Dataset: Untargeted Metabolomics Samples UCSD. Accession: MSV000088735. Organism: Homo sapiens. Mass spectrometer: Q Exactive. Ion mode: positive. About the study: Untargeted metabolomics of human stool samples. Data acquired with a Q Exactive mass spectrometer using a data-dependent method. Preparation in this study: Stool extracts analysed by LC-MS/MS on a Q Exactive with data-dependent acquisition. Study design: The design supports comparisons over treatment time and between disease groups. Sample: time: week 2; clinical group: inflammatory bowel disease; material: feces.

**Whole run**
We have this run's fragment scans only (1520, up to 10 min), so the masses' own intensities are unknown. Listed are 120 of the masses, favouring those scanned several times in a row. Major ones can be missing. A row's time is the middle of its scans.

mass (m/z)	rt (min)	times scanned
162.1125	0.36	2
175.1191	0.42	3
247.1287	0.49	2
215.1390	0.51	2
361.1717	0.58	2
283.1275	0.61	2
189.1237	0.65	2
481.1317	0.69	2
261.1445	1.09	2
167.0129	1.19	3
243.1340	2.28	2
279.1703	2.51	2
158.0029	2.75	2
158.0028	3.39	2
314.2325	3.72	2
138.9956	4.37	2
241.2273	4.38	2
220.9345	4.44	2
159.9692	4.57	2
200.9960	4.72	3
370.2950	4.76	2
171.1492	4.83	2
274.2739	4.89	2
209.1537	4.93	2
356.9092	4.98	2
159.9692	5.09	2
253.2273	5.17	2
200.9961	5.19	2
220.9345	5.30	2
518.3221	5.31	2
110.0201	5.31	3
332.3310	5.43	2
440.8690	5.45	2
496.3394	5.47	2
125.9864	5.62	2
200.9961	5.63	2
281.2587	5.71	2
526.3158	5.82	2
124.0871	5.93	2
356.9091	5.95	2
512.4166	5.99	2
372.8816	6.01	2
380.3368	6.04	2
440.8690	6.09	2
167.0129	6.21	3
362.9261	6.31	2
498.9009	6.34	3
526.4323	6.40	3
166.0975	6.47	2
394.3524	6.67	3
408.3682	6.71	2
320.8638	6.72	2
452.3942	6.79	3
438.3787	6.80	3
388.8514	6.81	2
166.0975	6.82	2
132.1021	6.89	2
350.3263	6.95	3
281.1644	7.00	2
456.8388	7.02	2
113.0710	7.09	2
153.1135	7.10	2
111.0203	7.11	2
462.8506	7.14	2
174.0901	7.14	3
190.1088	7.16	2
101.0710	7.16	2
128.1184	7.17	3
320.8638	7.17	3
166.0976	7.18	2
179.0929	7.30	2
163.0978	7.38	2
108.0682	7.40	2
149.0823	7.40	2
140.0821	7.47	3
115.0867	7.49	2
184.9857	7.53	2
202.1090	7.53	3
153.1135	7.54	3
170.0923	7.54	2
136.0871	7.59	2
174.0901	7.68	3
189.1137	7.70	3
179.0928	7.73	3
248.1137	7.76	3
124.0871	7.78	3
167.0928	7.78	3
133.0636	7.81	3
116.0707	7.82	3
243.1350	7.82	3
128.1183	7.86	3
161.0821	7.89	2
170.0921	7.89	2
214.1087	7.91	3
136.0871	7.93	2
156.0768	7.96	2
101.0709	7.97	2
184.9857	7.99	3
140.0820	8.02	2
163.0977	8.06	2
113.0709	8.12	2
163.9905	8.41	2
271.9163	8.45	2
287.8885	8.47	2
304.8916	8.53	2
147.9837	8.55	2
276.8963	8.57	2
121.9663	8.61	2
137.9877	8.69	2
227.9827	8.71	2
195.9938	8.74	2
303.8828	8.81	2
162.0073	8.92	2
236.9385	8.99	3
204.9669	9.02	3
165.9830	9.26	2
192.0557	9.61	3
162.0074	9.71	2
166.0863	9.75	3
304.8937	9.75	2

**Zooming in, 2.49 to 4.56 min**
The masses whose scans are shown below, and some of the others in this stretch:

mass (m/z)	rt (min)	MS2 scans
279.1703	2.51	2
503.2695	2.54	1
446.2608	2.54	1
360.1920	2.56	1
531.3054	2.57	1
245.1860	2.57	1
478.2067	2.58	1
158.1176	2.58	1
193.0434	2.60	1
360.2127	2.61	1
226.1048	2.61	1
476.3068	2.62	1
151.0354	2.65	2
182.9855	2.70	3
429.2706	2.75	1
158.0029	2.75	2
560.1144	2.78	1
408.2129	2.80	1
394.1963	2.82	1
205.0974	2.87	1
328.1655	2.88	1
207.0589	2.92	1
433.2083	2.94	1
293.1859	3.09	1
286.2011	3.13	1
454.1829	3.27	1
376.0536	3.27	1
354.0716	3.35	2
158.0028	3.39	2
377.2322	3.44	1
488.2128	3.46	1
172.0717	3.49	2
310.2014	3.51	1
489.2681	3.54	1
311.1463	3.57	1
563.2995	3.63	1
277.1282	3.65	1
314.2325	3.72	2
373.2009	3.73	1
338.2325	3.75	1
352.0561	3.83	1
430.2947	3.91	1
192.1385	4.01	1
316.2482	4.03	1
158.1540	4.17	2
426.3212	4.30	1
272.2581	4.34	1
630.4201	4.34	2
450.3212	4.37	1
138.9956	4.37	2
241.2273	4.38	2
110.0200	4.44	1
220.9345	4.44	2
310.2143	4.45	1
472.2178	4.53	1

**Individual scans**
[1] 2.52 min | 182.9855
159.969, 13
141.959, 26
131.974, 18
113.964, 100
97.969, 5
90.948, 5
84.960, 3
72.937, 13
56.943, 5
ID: Reads as inorganic or metal-containing ion. Estimated probability 0.80.

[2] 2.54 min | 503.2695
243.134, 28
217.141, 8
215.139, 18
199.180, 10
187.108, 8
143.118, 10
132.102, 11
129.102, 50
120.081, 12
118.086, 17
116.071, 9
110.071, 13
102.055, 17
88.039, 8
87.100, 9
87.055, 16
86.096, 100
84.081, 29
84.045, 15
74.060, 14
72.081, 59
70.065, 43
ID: Tentative composition C22H39N4O9+. Estimated probability 0.74.
Annotated peaks:
243.134 C11H19N2O4+
215.139 C10H19N2O3+
199.180 C11H23N2O+
187.108 C8H15N2O3+
143.118 C7H15N2O+
132.102 C6H14NO2+
129.102 C6H13N2O+
120.081 C8H10N+
118.086 C5H12NO2+
116.071 C5H10NO2+
110.071 C5H8N3+
102.055 C4H8NO2+
88.039 C3H6NO2+
87.055 C3H7N2O+
86.096 C5H12N+
84.081 C5H10N+
84.045 C4H6NO+
74.060 C3H8NO+
72.081 C4H10N+
70.065 C4H8N+
Possible structures for C22H38N4O9 [M+H]+ (probability):
CC(C)CC(N)C(=O)NC(CCC(=O)O)C(=O)NC(CCC(=O)O)C(=O)NC(CC(C)C)C(=O)O, p=0.13
something else, p=0.87

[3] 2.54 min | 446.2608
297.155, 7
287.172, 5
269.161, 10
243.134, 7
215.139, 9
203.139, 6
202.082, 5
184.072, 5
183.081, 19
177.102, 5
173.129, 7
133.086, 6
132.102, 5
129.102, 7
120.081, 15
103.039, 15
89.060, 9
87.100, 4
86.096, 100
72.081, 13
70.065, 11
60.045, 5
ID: Likely formula C19H35N5O7 ([M+H]+, ion C19H36N5O7+). Estimated probability 0.77.
Annotated peaks:
297.155 C13H21N4O4+ (loss of C6H15NO3)
287.172 C12H23N4O4+ (loss of C7H13NO3)
243.134 C11H19N2O4+
215.139 C10H19N2O3+
203.139 C9H19N2O3+
202.082 C7H12N3O4+
184.072 C7H10N3O3+
183.081 C13H11O+
177.102 C10H13N2O+
173.129 C8H17N2O2+
133.086 C6H13O3+
132.102 C6H14NO2+
129.102 C6H13N2O+
120.081 C8H10N+
103.039 C4H7O3+
89.060 C4H9O2+
86.096 C5H12N+
72.081 C4H10N+
70.065 C4H8N+
60.045 C2H6NO+

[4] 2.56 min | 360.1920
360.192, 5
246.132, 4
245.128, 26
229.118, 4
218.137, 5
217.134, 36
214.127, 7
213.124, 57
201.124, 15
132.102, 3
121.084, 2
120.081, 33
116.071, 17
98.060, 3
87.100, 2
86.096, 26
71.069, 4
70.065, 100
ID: Likely Phe-Pro-Pro, NC(Cc1ccccc1)C(=O)N1CCCC1C(=O)N1CCCC1C(=O)O or a close isomer (C19H25N3O4, [M+H]+). Estimated probability 0.74. Class: Polypeptides.
Annotated peaks:
360.192 precursor
245.128 C14H17N2O2+ (loss of C5H9NO2)
217.134 C13H17N2O+ (loss of C6H9NO3)
213.124 C10H17N2O3+ (loss of C9H9NO)
201.124 C9H17N2O3+ (loss of C10H9NO)
120.081 C8H10N+
116.071 C5H10NO2+
86.096 C5H12N+
70.065 C4H8N+

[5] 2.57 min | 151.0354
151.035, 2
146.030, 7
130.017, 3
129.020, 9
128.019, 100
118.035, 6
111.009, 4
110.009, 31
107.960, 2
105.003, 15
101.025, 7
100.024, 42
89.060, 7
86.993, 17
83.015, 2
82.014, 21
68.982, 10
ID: Likely magnesium adduct ion: MgC5H7N2O2+. Estimated probability 0.79.

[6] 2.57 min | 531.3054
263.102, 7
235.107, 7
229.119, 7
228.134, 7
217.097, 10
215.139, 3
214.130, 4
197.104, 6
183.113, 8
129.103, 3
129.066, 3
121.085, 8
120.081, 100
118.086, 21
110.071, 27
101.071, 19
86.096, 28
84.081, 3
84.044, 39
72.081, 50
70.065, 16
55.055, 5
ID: Low-mass fragments fit 120.081 C8H10N+, 118.086 C5H12NO2+, 110.071 C5H8N3+, 101.071 C4H9N2O+, 86.096 C5H12N+, 84.044 C4H6NO+, 72.081 C4H10N+, 70.065 C4H8N+. Often a marker: 120.081 (phenylalanine immonium), 110.071 (histidine immonium), 86.096 (leucine or isoleucine immonium); isomers are possible.

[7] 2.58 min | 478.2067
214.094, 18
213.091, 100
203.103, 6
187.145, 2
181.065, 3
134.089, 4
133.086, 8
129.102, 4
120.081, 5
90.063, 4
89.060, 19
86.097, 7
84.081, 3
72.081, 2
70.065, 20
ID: Low-mass fragments fit 133.086 C6H13O3+, 120.081 C8H10N+, 89.060 C4H9O2+, 86.097 C5H12N+, 70.065 C4H8N+. Often a marker: 89.060 (polyethylene glycol unit), 70.065 (proline immonium); isomers are possible.

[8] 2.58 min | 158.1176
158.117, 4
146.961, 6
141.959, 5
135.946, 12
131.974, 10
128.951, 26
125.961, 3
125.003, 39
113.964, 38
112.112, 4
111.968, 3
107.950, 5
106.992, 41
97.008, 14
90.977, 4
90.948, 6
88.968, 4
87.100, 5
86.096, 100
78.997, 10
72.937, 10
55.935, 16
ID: The ion is C8H16NO2+. This scan alone may not settle the call. Some main peaks are unassigned, so the spectrum may be mixed.

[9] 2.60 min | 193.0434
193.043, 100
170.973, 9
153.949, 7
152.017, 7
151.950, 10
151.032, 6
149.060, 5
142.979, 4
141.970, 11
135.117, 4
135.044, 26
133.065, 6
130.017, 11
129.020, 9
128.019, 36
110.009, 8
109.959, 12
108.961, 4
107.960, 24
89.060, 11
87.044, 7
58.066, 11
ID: Precursor loses C2H2O to 151.032.

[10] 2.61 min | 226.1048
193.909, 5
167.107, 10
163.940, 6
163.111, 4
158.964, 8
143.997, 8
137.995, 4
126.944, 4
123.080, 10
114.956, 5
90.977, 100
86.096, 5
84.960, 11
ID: The ion is C9H17NNaO4+. Another ion of the same compound would help confirm this. Some main peaks are unassigned, so the spectrum may be mixed.

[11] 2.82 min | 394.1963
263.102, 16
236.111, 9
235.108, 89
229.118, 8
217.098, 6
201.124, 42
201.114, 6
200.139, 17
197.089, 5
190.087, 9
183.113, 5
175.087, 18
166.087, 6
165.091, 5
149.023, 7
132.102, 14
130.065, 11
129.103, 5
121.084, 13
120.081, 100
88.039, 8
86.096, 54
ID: Likely formula C19H27N3O6 ([M+H]+, ion C19H28N3O6+). Estimated probability 0.97. Class: Polypeptides.
Annotated peaks:
263.102 C13H15N2O4+ (loss of C6H13NO2)
235.108 C12H15N2O3+ (loss of C7H13NO3)
229.118 C10H17N2O4+ (loss of C9H11NO2)
217.098 C12H13N2O2+ (loss of C7H15NO4)
201.124 C9H17N2O3+ (loss of C10H11NO3)
200.139 C9H18N3O2+ (loss of C10H10O4)
190.087 C11H12NO2+
183.113 C9H15N2O2+
175.087 C10H11N2O+
166.087 C9H12NO2+
165.091 C10H13O2+
149.023 C8H5O3+
132.102 C6H14NO2+
130.065 C9H8N+
129.103 C6H13N2O+
120.081 C8H10N+
88.039 C3H6NO2+
86.096 C5H12N+
Possible structures for C19H27N3O6 [M+H]+ (probability):
Asp-Phe-Ile, CCC(C)C(NC(=O)C(Cc1ccccc1)NC(=O)C(N)CC(=O)O)C(=O)O, p=0.17
Asp-Ile-Phe, CCC(C)C(NC(=O)C(N)CC(=O)O)C(=O)NC(Cc1ccccc1)C(=O)O, p=0.04
something else, p=0.79

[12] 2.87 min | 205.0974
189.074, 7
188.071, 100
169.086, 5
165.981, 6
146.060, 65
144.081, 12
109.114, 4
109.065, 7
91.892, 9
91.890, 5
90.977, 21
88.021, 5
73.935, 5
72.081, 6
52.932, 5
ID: [M+H]+ of C11H12N2O2, probably Tryptophan, NC(Cc1c[nH]c2ccccc12)C(=O)O. Estimated probability 0.80. Class: Indoles and derivatives.
Annotated peaks:
188.071 C11H10NO2+ (loss of NH3)
146.060 C9H8NO+ (loss of C2H5NO)
144.081 C10H10N+ (loss of CH3NO2)
109.065 C7H9O+ (loss of C4H4N2O)
Possible structures for C11H12N2O2 [M+H]+ (probability):
Tryptophan, NC(Cc1c[nH]c2ccccc12)C(=O)O, p=0.80
something else, p=0.20

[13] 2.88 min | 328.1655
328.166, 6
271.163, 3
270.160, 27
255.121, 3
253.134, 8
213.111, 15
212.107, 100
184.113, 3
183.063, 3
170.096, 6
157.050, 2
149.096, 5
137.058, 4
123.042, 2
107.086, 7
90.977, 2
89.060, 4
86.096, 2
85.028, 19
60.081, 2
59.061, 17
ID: Tentative composition C18H22N3O3+. Estimated probability 0.74.
Annotated peaks:
328.166 precursor
270.160 C16H20N3O+ (loss of C2H2O2)
253.134 C16H17N2O+ (loss of C2H5NO2)
212.107 C14H14NO+ (loss of C4H8N2O2)
170.096 C12H12N+ (loss of C6H10N2O3)
149.096 C10H13O+ (loss of C8H9N3O2)
107.086 C8H11+
85.028 C4H5O2+
59.061 C2H7N2+

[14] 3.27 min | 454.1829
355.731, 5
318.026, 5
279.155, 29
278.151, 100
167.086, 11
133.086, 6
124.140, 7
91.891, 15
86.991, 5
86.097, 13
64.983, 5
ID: Tentative composition C23H29NNaO7+. Another ion of the same compound would help confirm this. Estimated probability 0.89.
Annotated peaks:
278.151 C17H21NNaO+ (loss of C6H8O6)
167.086 C13H11+
133.086 C6H13O3+
86.097 C5H12N+

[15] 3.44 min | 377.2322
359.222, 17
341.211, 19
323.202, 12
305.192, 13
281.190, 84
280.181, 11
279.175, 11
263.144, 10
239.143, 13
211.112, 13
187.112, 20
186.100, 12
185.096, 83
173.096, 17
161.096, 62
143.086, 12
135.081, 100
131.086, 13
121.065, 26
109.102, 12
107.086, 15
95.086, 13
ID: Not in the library, but it fragments like Methylprednisolone (CC1=C2CC(=O)C=CC2(C)C2C(O)CC3(C)C(CCC3(O)C(=O)CO)C2C1) offset by +2.0157 = +H2. So [M+H]+ of C22H32O5. The formula is firmer than the structure.
Annotated peaks:
359.222 C22H31O4+ (loss of H2O)
341.211 C22H29O3+ (loss of 2 H2O)
281.190 C20H25O+
279.175 C20H23O+
263.144 C19H19O+
187.112 C13H15O+ (loss of C9H18O4)
185.096 C13H13O+ (loss of C9H20O4)
173.096 C12H13O+
161.096 C11H13O+
135.081 C9H11O+
131.086 C10H11+
121.065 C8H9O+
109.102 C8H13+
107.086 C8H11+
95.086 C7H11+

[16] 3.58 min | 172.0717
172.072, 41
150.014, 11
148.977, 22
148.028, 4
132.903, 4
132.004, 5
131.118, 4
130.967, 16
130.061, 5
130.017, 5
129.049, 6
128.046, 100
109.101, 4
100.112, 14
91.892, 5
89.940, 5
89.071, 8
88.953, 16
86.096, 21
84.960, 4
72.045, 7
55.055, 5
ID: [M+H]+ of C6H9N3O3, probably Metronidazole, Cc1ncc([N+](=O)[O-])n1CCO.

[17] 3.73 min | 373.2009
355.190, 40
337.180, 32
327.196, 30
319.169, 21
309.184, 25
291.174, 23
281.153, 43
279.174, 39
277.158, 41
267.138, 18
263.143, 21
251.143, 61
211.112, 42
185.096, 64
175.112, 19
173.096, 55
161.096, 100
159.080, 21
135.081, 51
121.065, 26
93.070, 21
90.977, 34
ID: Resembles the [M+H]+ spectrum of prednisone (CC12C=CC(=O)C=C1CCC1C2C(=O)CC2(C)C1CCC2(O)C(=O)CO, m/z 359.1853); the precursor differs by +CH2. Ion C22H29O5+, neutral C22H28O5. Suggests one more CH2 (methylated form or homolog). The scaffold is a hypothesis.
Annotated peaks:
355.190 C22H27O4+ (loss of H2O)
337.180 C22H25O3+ (loss of 2 H2O)
327.196 C21H27O3+ (loss of CH2O2)
319.169 C22H23O2+ (loss of 3 H2O)
309.184 C21H25O2+ (loss of CH2O2 + H2O)
291.174 C21H23O+
281.153 C19H21O2+ (loss of C3H8O3)
279.174 C20H23O+ (loss of C2H6O4)
277.158 C20H21O+
267.138 C18H19O2+ (loss of C4H10O3)
263.143 C19H19O+
251.143 C18H19O+ (loss of C4H10O4)
211.112 C15H15O+ (loss of C7H14O4)
185.096 C13H13O+ (loss of C9H16O4)
175.112 C12H15O+ (loss of C10H14O4)
173.096 C12H13O+
161.096 C11H13O+
159.080 C11H11O+
135.081 C9H11O+
121.065 C8H9O+
93.070 C7H9+

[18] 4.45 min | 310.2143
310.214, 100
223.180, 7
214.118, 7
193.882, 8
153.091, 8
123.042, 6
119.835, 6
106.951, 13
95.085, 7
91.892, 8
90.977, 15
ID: Tentative composition C16H33KNO2+. Another ion of the same compound would help confirm this.

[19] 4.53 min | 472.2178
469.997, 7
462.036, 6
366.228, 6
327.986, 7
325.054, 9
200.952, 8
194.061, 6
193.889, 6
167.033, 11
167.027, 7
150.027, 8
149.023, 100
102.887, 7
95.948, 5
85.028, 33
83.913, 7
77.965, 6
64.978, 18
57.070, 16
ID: Tentative composition C22H34NO10+. Estimated probability 0.76.
Annotated peaks:
366.228 C20H32NO5+ (loss of C2H2O5)
194.061 C13H8NO+
167.033 C8H7O4+
149.023 C8H5O3+
85.028 C4H5O2+
57.070 C4H9+
Possible structures for C22H30O10 [M+NH4]+ (probability):
CCCCC(CC)COC(=O)c1ccccc1C(=O)OC1OC(C(=O)O)C(O)C(O)C1O, p=0.28
something else, p=0.72

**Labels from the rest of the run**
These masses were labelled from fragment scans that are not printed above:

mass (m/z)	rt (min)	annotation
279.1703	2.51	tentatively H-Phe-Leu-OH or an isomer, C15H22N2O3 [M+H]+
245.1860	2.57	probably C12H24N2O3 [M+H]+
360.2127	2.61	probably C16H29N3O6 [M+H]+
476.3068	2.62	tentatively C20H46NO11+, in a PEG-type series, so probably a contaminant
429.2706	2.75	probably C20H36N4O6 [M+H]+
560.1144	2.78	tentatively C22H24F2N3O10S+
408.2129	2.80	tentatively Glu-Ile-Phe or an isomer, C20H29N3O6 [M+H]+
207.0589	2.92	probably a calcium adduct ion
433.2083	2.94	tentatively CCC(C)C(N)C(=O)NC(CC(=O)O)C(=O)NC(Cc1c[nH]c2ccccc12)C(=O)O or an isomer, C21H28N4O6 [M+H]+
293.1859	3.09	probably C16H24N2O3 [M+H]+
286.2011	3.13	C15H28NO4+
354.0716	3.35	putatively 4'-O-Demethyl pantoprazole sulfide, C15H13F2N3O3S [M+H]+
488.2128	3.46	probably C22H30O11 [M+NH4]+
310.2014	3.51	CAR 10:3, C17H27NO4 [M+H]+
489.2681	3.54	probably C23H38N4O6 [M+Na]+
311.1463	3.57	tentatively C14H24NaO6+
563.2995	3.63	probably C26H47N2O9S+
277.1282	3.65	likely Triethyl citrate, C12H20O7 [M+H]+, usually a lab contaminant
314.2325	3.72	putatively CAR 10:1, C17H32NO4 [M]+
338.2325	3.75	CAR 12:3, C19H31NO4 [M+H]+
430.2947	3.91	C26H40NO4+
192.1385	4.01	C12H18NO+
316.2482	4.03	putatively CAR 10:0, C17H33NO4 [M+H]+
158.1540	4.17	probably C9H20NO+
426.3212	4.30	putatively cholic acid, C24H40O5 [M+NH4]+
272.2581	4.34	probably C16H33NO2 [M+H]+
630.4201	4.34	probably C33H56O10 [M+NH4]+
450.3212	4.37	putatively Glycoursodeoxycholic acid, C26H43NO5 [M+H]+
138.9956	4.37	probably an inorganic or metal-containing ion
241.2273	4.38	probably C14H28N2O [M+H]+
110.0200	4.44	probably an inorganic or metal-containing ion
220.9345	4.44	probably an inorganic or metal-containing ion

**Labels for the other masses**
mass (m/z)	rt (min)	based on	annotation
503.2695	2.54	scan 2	tentatively C22H39N4O9+
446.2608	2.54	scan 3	probably C19H35N5O7 [M+H]+
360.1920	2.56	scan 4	likely Phe-Pro-Pro or an isomer, C19H25N3O4 [M+H]+
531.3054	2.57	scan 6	no label
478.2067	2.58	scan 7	no label
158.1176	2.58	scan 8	probably C8H16NO2+ (the spectrum may be mixed)
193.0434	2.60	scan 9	no label
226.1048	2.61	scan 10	probably C9H17NNaO4+ (the spectrum may be mixed)
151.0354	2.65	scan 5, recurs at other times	probably a magnesium adduct ion (perhaps background, or a peak's tail)
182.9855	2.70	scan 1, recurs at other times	probably an inorganic or metal-containing ion (perhaps background, or a peak's tail)
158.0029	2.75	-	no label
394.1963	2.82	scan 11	probably C19H27N3O6 [M+H]+
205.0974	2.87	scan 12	likely Tryptophan, C11H12N2O2 [M+H]+
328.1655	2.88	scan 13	tentatively C18H22N3O3+
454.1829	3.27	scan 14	tentatively C23H29NNaO7+
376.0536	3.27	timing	probably [M+Na]+ of the molecule that gives 354.0716 (putatively 4'-O-Demethyl pantoprazole sulfide)
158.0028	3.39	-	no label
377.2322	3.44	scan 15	probably C22H32O5 [M+H]+
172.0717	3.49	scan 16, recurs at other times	likely Metronidazole, C6H9N3O3 [M+H]+ (perhaps background, or a peak's tail)
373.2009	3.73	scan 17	probably C22H28O5 [M+H]+
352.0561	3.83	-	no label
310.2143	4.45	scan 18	tentatively C16H33KNO2+
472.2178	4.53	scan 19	tentatively C22H34NO10+

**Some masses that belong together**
- At 3.35 min, 2 masses probably come from one molecule, putatively 4'-O-Demethyl pantoprazole sulfide (C15H13F2N3O3S): 354.0716 [M+H]+ and 376.0536 [M+Na]+.